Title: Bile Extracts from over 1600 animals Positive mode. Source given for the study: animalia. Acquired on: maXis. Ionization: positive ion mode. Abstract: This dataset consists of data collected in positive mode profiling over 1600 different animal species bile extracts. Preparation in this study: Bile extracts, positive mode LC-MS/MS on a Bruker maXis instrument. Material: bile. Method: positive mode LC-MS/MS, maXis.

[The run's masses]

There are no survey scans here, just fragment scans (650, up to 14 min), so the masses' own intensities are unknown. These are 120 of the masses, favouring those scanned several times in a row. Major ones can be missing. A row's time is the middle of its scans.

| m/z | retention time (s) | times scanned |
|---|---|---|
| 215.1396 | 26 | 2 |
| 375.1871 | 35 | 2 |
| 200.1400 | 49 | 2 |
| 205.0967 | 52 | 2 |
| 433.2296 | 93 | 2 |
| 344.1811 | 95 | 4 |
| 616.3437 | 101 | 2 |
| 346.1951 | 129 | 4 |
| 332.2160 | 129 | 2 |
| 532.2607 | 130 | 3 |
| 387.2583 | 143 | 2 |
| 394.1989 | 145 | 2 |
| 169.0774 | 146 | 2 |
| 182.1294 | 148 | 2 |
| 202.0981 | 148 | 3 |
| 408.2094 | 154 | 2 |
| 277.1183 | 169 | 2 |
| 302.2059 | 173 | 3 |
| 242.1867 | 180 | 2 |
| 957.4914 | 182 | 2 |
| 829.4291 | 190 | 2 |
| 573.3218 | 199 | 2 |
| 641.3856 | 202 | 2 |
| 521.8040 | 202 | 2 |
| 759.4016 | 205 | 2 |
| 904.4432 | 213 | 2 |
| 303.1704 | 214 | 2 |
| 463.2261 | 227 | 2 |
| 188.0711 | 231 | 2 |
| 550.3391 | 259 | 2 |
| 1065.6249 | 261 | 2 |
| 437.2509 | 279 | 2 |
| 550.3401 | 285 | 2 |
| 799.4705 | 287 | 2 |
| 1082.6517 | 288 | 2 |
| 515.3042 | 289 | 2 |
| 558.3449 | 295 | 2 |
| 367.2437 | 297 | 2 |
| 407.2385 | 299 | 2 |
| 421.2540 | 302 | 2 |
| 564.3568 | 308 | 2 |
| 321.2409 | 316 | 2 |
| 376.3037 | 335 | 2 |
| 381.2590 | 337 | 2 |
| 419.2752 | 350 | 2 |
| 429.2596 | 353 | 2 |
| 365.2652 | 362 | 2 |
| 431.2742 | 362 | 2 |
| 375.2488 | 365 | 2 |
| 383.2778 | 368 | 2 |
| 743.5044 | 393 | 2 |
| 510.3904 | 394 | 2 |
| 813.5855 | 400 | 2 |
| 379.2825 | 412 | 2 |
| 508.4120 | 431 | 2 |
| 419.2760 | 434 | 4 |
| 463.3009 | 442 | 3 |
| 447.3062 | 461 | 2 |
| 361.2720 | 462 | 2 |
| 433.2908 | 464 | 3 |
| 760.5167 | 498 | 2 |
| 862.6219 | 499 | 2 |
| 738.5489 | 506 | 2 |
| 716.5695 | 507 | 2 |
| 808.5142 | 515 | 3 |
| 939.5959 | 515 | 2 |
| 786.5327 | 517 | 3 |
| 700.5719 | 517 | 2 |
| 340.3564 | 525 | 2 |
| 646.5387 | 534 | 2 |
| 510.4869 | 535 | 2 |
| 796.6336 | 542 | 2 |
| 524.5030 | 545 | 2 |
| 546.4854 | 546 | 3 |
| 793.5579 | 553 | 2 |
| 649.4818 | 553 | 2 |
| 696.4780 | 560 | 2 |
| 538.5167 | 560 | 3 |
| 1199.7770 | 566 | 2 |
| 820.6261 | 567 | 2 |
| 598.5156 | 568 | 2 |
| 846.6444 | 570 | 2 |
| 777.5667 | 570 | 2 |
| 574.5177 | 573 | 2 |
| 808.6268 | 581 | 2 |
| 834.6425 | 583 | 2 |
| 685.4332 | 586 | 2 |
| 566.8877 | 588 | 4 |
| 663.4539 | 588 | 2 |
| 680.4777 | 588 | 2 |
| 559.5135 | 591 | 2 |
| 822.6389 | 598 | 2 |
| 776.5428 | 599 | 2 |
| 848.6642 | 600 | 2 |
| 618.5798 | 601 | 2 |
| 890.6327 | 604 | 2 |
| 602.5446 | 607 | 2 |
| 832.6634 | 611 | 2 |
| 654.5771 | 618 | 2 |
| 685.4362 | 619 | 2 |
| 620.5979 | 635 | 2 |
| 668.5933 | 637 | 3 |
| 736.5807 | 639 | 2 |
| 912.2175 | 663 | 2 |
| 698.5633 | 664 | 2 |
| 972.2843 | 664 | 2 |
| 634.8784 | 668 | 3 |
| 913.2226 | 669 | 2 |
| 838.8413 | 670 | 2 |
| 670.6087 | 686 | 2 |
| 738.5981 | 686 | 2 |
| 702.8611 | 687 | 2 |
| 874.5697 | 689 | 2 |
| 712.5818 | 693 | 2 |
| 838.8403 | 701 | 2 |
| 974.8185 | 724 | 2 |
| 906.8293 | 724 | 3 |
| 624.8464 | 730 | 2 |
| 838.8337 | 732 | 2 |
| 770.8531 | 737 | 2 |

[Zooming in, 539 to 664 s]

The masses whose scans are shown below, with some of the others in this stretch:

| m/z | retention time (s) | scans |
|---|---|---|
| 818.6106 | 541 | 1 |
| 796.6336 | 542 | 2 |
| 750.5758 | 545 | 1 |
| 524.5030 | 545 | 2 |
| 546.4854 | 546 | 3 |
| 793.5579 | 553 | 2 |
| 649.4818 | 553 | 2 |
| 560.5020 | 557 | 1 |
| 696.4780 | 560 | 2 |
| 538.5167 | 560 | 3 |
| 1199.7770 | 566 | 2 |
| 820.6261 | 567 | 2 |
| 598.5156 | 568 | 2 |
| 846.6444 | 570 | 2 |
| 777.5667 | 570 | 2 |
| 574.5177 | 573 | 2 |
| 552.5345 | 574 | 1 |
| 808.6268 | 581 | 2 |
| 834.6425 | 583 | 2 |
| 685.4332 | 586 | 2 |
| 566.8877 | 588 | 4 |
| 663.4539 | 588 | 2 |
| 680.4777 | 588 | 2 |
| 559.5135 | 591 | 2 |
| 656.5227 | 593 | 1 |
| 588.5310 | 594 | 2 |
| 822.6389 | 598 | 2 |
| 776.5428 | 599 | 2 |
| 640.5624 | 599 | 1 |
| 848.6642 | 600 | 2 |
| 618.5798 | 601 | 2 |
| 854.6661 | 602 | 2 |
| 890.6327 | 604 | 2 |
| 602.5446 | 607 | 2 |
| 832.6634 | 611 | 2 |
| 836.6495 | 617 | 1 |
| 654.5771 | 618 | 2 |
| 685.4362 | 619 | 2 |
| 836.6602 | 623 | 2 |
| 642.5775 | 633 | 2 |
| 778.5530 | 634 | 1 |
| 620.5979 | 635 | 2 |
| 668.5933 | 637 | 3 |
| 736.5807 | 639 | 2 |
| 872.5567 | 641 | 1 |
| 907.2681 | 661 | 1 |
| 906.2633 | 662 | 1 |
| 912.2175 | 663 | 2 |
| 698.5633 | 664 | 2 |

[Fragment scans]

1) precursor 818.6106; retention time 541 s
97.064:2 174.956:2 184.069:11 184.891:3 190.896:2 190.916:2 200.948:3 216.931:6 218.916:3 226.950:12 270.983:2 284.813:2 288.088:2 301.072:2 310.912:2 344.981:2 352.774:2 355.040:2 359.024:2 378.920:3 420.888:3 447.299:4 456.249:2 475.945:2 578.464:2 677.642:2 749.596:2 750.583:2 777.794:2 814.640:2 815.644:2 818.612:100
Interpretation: Ion formula probably C48H85NO7P+. A better scan would help confirm this.

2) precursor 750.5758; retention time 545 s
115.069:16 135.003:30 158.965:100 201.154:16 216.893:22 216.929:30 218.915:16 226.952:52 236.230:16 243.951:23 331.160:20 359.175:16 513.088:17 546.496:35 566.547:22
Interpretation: The ion is C42H81NNaO8+. This ion alone may not settle the call.

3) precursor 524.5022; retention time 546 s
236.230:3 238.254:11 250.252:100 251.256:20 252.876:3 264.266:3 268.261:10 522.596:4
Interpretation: Ion C33H66NO3+, likely [M+H]+ of C33H65NO3; structure open. Confidence 0.98. Likely class: Sphingolipids.
Peak formulas, by exact mass:
- m/z 238.254 C16H32N+
- m/z 250.252 C17H32N+
- m/z 268.261 C17H34NO+

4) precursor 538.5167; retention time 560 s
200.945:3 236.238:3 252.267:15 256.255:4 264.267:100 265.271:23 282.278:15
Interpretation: Cer 18:1;O2/16:0, C34H67NO3, [M+H]+; ceramide by its class-specific fragments.
Peak formulas, by exact mass:
- m/z 252.267 C17H34N+
- m/z 264.267 C18H34N+
- m/z 282.278 C18H36NO+

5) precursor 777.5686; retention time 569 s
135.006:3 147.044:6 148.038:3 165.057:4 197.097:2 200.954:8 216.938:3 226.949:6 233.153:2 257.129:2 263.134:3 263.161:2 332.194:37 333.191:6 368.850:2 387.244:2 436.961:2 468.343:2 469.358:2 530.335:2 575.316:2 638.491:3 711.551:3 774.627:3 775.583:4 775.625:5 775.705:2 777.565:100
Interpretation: Ion formula probably C44H82KO8+. This ion alone may not settle the call.

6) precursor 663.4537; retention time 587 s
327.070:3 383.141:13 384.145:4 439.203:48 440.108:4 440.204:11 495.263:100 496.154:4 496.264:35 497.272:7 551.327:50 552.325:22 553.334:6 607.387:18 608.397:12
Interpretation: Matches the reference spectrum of Tris(2,4-di-tert-butylphenyl)phosphate. Formula C42H63O4P, ion [M+H]+, structure CC(C)(C)c1ccc(OP(=O)(Oc2ccc(C(C)(C)C)cc2C(C)(C)C)Oc2ccc(C(C)(C)C)cc2C(C)(C)C)c(C(C)(C)C)c1. Belongs to Organic phosphoric acids and derivatives.
Peak formulas, by exact mass:
- m/z 383.141 C22H24O4P+
- m/z 439.203 C26H32O4P+
- m/z 495.263 C30H40O4P+ loss of C12H24
- m/z 551.327 C34H48O4P+ loss of C8H16
- m/z 607.387 C38H56O4P+ loss of C4H8

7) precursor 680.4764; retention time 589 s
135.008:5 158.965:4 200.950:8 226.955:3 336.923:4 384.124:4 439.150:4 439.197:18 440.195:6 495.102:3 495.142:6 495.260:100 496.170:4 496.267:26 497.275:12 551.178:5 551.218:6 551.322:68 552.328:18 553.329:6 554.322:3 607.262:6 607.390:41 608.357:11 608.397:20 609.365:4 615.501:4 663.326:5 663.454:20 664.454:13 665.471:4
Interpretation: Appears at about the same time as scan 6, and the two masses fit one molecule, C42H63O4P, as [M+H]+ there and [M+NH4]+ here. [M+NH4]+ of C42H63O4P, probably Tris(2,4-di-tert-butylphenyl)phosphate, CC(C)(C)c1ccc(OP(=O)(Oc2ccc(C(C)(C)C)cc2C(C)(C)C)Oc2ccc(C(C)(C)C)cc2C(C)(C)C)c(C(C)(C)C)c1. Confidence 0.77. Likely class: Organic phosphoric acids and derivatives.
Peak formulas, by exact mass:
- m/z 440.195 C25H31NO4P+
- m/z 495.260 C30H40O4P+ loss of C12H27N
- m/z 551.322 C34H48O4P+ loss of C8H19N
- m/z 607.390 C38H56O4P+ loss of C4H11N
- m/z 663.454 C42H64O4P+ loss of NH3
- m/z 664.454 C41H63NO4P+ loss of CH4
Chance of each structure for C42H63O4P [M+NH4]+:
- Tris(2,4-di-tert-butylphenyl)phosphate, CC(C)(C)c1ccc(OP(=O)(Oc2ccc(C(C)(C)C)cc2C(C)(C)C)Oc2ccc(C(C)(C)C)cc2C(C)(C)C)c(C(C)(C)C)c1 77%
- none of these 23%

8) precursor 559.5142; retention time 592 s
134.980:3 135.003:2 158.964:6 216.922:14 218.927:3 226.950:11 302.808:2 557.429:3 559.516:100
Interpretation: Reads as inorganic or metal-containing ion. Confidence 0.80.

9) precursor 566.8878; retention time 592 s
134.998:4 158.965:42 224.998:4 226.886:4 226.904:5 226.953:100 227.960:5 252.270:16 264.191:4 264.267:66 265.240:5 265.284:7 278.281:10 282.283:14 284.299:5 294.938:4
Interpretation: Reads as salt cluster ion. A better scan would help confirm this. Confidence 0.78.

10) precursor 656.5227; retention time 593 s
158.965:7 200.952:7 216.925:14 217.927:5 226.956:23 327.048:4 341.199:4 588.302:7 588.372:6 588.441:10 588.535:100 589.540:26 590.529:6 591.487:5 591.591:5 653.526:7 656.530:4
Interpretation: Reads as inorganic or metal-containing ion. Confidence 0.80.

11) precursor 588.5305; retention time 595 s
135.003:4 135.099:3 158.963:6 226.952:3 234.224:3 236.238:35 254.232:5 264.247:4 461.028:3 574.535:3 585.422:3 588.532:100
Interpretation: A weak lead: Cer 38:4;O2, C38H69NO3, [M+H]+. Confidence 0.56.
Peak formulas, by exact mass:
- m/z 236.238 C16H30N+
- m/z 588.532 precursor

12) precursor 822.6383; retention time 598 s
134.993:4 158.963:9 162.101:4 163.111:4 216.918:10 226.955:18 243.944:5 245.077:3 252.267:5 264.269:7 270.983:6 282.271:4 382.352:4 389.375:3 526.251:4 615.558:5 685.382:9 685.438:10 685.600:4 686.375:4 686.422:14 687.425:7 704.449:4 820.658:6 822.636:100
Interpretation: Ion formula probably C46H89NNaO9+. A better scan would help confirm this.

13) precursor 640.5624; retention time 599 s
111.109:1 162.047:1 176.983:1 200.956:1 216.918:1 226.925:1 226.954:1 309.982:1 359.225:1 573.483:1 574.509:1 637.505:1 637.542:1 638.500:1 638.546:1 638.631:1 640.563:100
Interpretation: Ion formula probably C40H75NNaO3+. This ion alone may not settle the call.

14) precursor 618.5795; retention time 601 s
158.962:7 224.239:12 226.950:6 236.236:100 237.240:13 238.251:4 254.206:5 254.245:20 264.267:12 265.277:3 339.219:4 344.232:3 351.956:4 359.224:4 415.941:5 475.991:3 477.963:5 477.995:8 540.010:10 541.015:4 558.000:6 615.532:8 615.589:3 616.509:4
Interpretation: Likely the lipid Cer 40:3;O2 (C40H75NO3, [M+H]+). Confidence 0.75.
Peak formulas, by exact mass:
- m/z 224.239 C15H30N+
- m/z 236.236 C16H30N+
- m/z 238.251 C16H32N+
- m/z 254.245 C16H32NO+
- m/z 264.267 C18H34N+

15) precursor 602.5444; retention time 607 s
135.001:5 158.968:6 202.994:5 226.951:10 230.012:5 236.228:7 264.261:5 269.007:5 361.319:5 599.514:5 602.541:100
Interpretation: The ion is C37H73NNaO3+. This ion alone may not settle the call.

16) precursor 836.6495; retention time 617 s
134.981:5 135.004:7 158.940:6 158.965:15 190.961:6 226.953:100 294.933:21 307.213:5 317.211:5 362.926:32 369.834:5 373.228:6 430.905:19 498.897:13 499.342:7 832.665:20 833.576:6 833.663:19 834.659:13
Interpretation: Ion formula probably C47H91NNaO9+. This ion alone may not settle the call. Some main peaks are unassigned, so the spectrum may be mixed.

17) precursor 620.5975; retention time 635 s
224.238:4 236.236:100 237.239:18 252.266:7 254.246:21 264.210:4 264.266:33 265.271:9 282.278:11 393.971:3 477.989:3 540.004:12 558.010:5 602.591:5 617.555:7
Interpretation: ceramide; Cer 40:2;O2; C40H77NO3; [M+H]+.
Peak formulas, by exact mass:
- m/z 224.238 C15H30N+
- m/z 236.236 C16H30N+
- m/z 252.266 C17H34N+
- m/z 254.246 C16H32NO+
- m/z 264.266 C18H34N+
- m/z 282.278 C18H36NO+
- m/z 602.591 C40H76NO2+ loss of H2O

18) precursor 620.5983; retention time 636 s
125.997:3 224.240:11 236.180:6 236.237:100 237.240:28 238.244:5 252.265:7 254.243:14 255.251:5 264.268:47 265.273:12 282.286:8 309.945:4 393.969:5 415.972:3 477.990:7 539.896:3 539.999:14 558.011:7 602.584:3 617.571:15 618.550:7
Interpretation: A weak lead: Cer 40:2;O2, C40H77NO3, [M+H]+. Confidence 0.52.
Peak formulas, by exact mass:
- m/z 236.237 C16H30N+
- m/z 264.268 C18H34N+

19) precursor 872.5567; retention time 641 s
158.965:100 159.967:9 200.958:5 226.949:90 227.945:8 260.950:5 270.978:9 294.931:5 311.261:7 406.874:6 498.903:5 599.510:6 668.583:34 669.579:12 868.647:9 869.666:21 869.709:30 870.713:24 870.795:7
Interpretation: A weak lead: PC 40:6, C48H84NO8P, [M+K]+. This ion alone may not settle the call. Confidence 0.66.
Peak formulas, by exact mass:
- m/z 226.949 C6H5KO5P+
- m/z 227.945 C5H4KNO5P+

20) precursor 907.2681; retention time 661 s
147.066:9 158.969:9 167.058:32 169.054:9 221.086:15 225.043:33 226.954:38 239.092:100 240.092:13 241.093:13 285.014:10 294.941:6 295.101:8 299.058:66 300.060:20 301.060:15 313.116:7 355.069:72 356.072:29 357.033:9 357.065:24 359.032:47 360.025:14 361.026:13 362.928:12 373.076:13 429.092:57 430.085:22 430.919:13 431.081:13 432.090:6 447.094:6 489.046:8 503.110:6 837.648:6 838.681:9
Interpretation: Reads as siloxane background ion. Confidence 0.95.

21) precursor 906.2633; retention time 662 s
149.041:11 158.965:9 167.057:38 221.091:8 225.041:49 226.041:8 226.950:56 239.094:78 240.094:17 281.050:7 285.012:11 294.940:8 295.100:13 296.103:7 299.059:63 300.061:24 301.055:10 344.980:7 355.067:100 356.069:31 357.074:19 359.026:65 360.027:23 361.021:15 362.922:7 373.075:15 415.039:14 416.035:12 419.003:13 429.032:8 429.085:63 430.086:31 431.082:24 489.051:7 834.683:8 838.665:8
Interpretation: Reads as siloxane background ion. Confidence 0.95.

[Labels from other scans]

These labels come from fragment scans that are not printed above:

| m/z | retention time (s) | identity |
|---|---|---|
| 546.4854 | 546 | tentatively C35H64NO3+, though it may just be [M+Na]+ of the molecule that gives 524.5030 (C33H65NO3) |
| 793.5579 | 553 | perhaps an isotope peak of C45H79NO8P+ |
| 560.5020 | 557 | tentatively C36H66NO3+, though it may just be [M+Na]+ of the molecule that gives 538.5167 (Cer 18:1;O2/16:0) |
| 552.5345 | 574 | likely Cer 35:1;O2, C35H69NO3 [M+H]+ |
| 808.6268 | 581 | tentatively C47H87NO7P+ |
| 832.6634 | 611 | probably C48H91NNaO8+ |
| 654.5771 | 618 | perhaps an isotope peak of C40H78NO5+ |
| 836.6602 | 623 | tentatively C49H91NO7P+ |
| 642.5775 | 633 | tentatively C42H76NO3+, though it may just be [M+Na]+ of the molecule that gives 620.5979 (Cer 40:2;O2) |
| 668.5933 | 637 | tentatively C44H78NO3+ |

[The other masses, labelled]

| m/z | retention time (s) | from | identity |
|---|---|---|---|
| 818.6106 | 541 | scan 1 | tentatively C48H85NO7P+ |
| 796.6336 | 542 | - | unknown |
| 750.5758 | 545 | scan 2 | probably C42H81NNaO8+ |
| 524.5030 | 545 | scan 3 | probably C33H65NO3 [M+H]+ |
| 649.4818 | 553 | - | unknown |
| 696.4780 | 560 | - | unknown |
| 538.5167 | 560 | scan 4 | Cer 18:1;O2/16:0, C34H67NO3 [M+H]+ |
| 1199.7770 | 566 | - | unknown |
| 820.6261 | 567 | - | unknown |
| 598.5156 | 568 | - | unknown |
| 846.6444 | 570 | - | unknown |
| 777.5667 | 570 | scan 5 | tentatively C44H82KO8+ |
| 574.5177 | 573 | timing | probably [M+Na]+ of the molecule that gives 552.5345 (likely Cer 35:1;O2) |
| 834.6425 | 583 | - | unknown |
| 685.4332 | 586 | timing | probably [M+Na]+ of the molecule that gives 663.4539 (putatively Tris(2,4-di-tert-butylphenyl)phosphate), usually a lab contaminant |
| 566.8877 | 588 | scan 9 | probably a salt cluster ion |
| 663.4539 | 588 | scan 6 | putatively Tris(2,4-di-tert-butylphenyl)phosphate, C42H63O4P [M+H]+, usually a lab contaminant |
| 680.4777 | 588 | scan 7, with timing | probably [M+NH4]+ of the molecule that gives 663.4539 (putatively Tris(2,4-di-tert-butylphenyl)phosphate), usually a lab contaminant |
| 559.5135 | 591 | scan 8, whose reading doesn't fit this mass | unknown |
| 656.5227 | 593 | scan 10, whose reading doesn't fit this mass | unknown |
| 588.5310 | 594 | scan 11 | tentatively Cer 38:4;O2, C38H69NO3 [M+H]+ |
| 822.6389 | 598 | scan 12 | tentatively C46H89NNaO9+ |
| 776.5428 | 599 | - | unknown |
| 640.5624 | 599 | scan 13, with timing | probably [M+Na]+ of the molecule that gives 618.5798 (likely Cer 40:3;O2) |
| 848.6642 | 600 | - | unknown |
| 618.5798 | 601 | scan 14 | likely Cer 40:3;O2, C40H75NO3 [M+H]+ |
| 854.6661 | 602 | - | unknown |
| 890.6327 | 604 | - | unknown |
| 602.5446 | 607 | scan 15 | probably C37H73NNaO3+ |
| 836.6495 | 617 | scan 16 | tentatively C47H91NNaO9+ (the spectrum may be mixed) |
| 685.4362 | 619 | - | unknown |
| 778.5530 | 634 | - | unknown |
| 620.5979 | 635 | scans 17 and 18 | Cer 40:2;O2, C40H77NO3 [M+H]+ |
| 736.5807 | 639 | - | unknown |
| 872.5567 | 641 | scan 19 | tentatively PC 40:6, C48H84NO8P [M+K]+ |
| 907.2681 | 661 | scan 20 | probably a siloxane background ion |
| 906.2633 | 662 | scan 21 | probably a siloxane background ion |
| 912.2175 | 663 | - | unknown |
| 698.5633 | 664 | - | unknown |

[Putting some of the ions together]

- At 574 s, 2 masses probably come from one molecule, likely Cer 35:1;O2 (C35H69NO3): 552.5345 [M+H]+ and 574.5177 [M+Na]+.
- At 588 s, 3 masses probably come from one molecule, putatively Tris(2,4-di-tert-butylphenyl)phosphate (C42H63O4P), usually a lab contaminant: 663.4539 [M+H]+, 685.4332 [M+Na]+ and 680.4777 [M+NH4]+.
- At 601 s, 2 masses probably come from one molecule, likely Cer 40:3;O2 (C40H75NO3): 618.5798 [M+H]+ and 640.5624 [M+Na]+.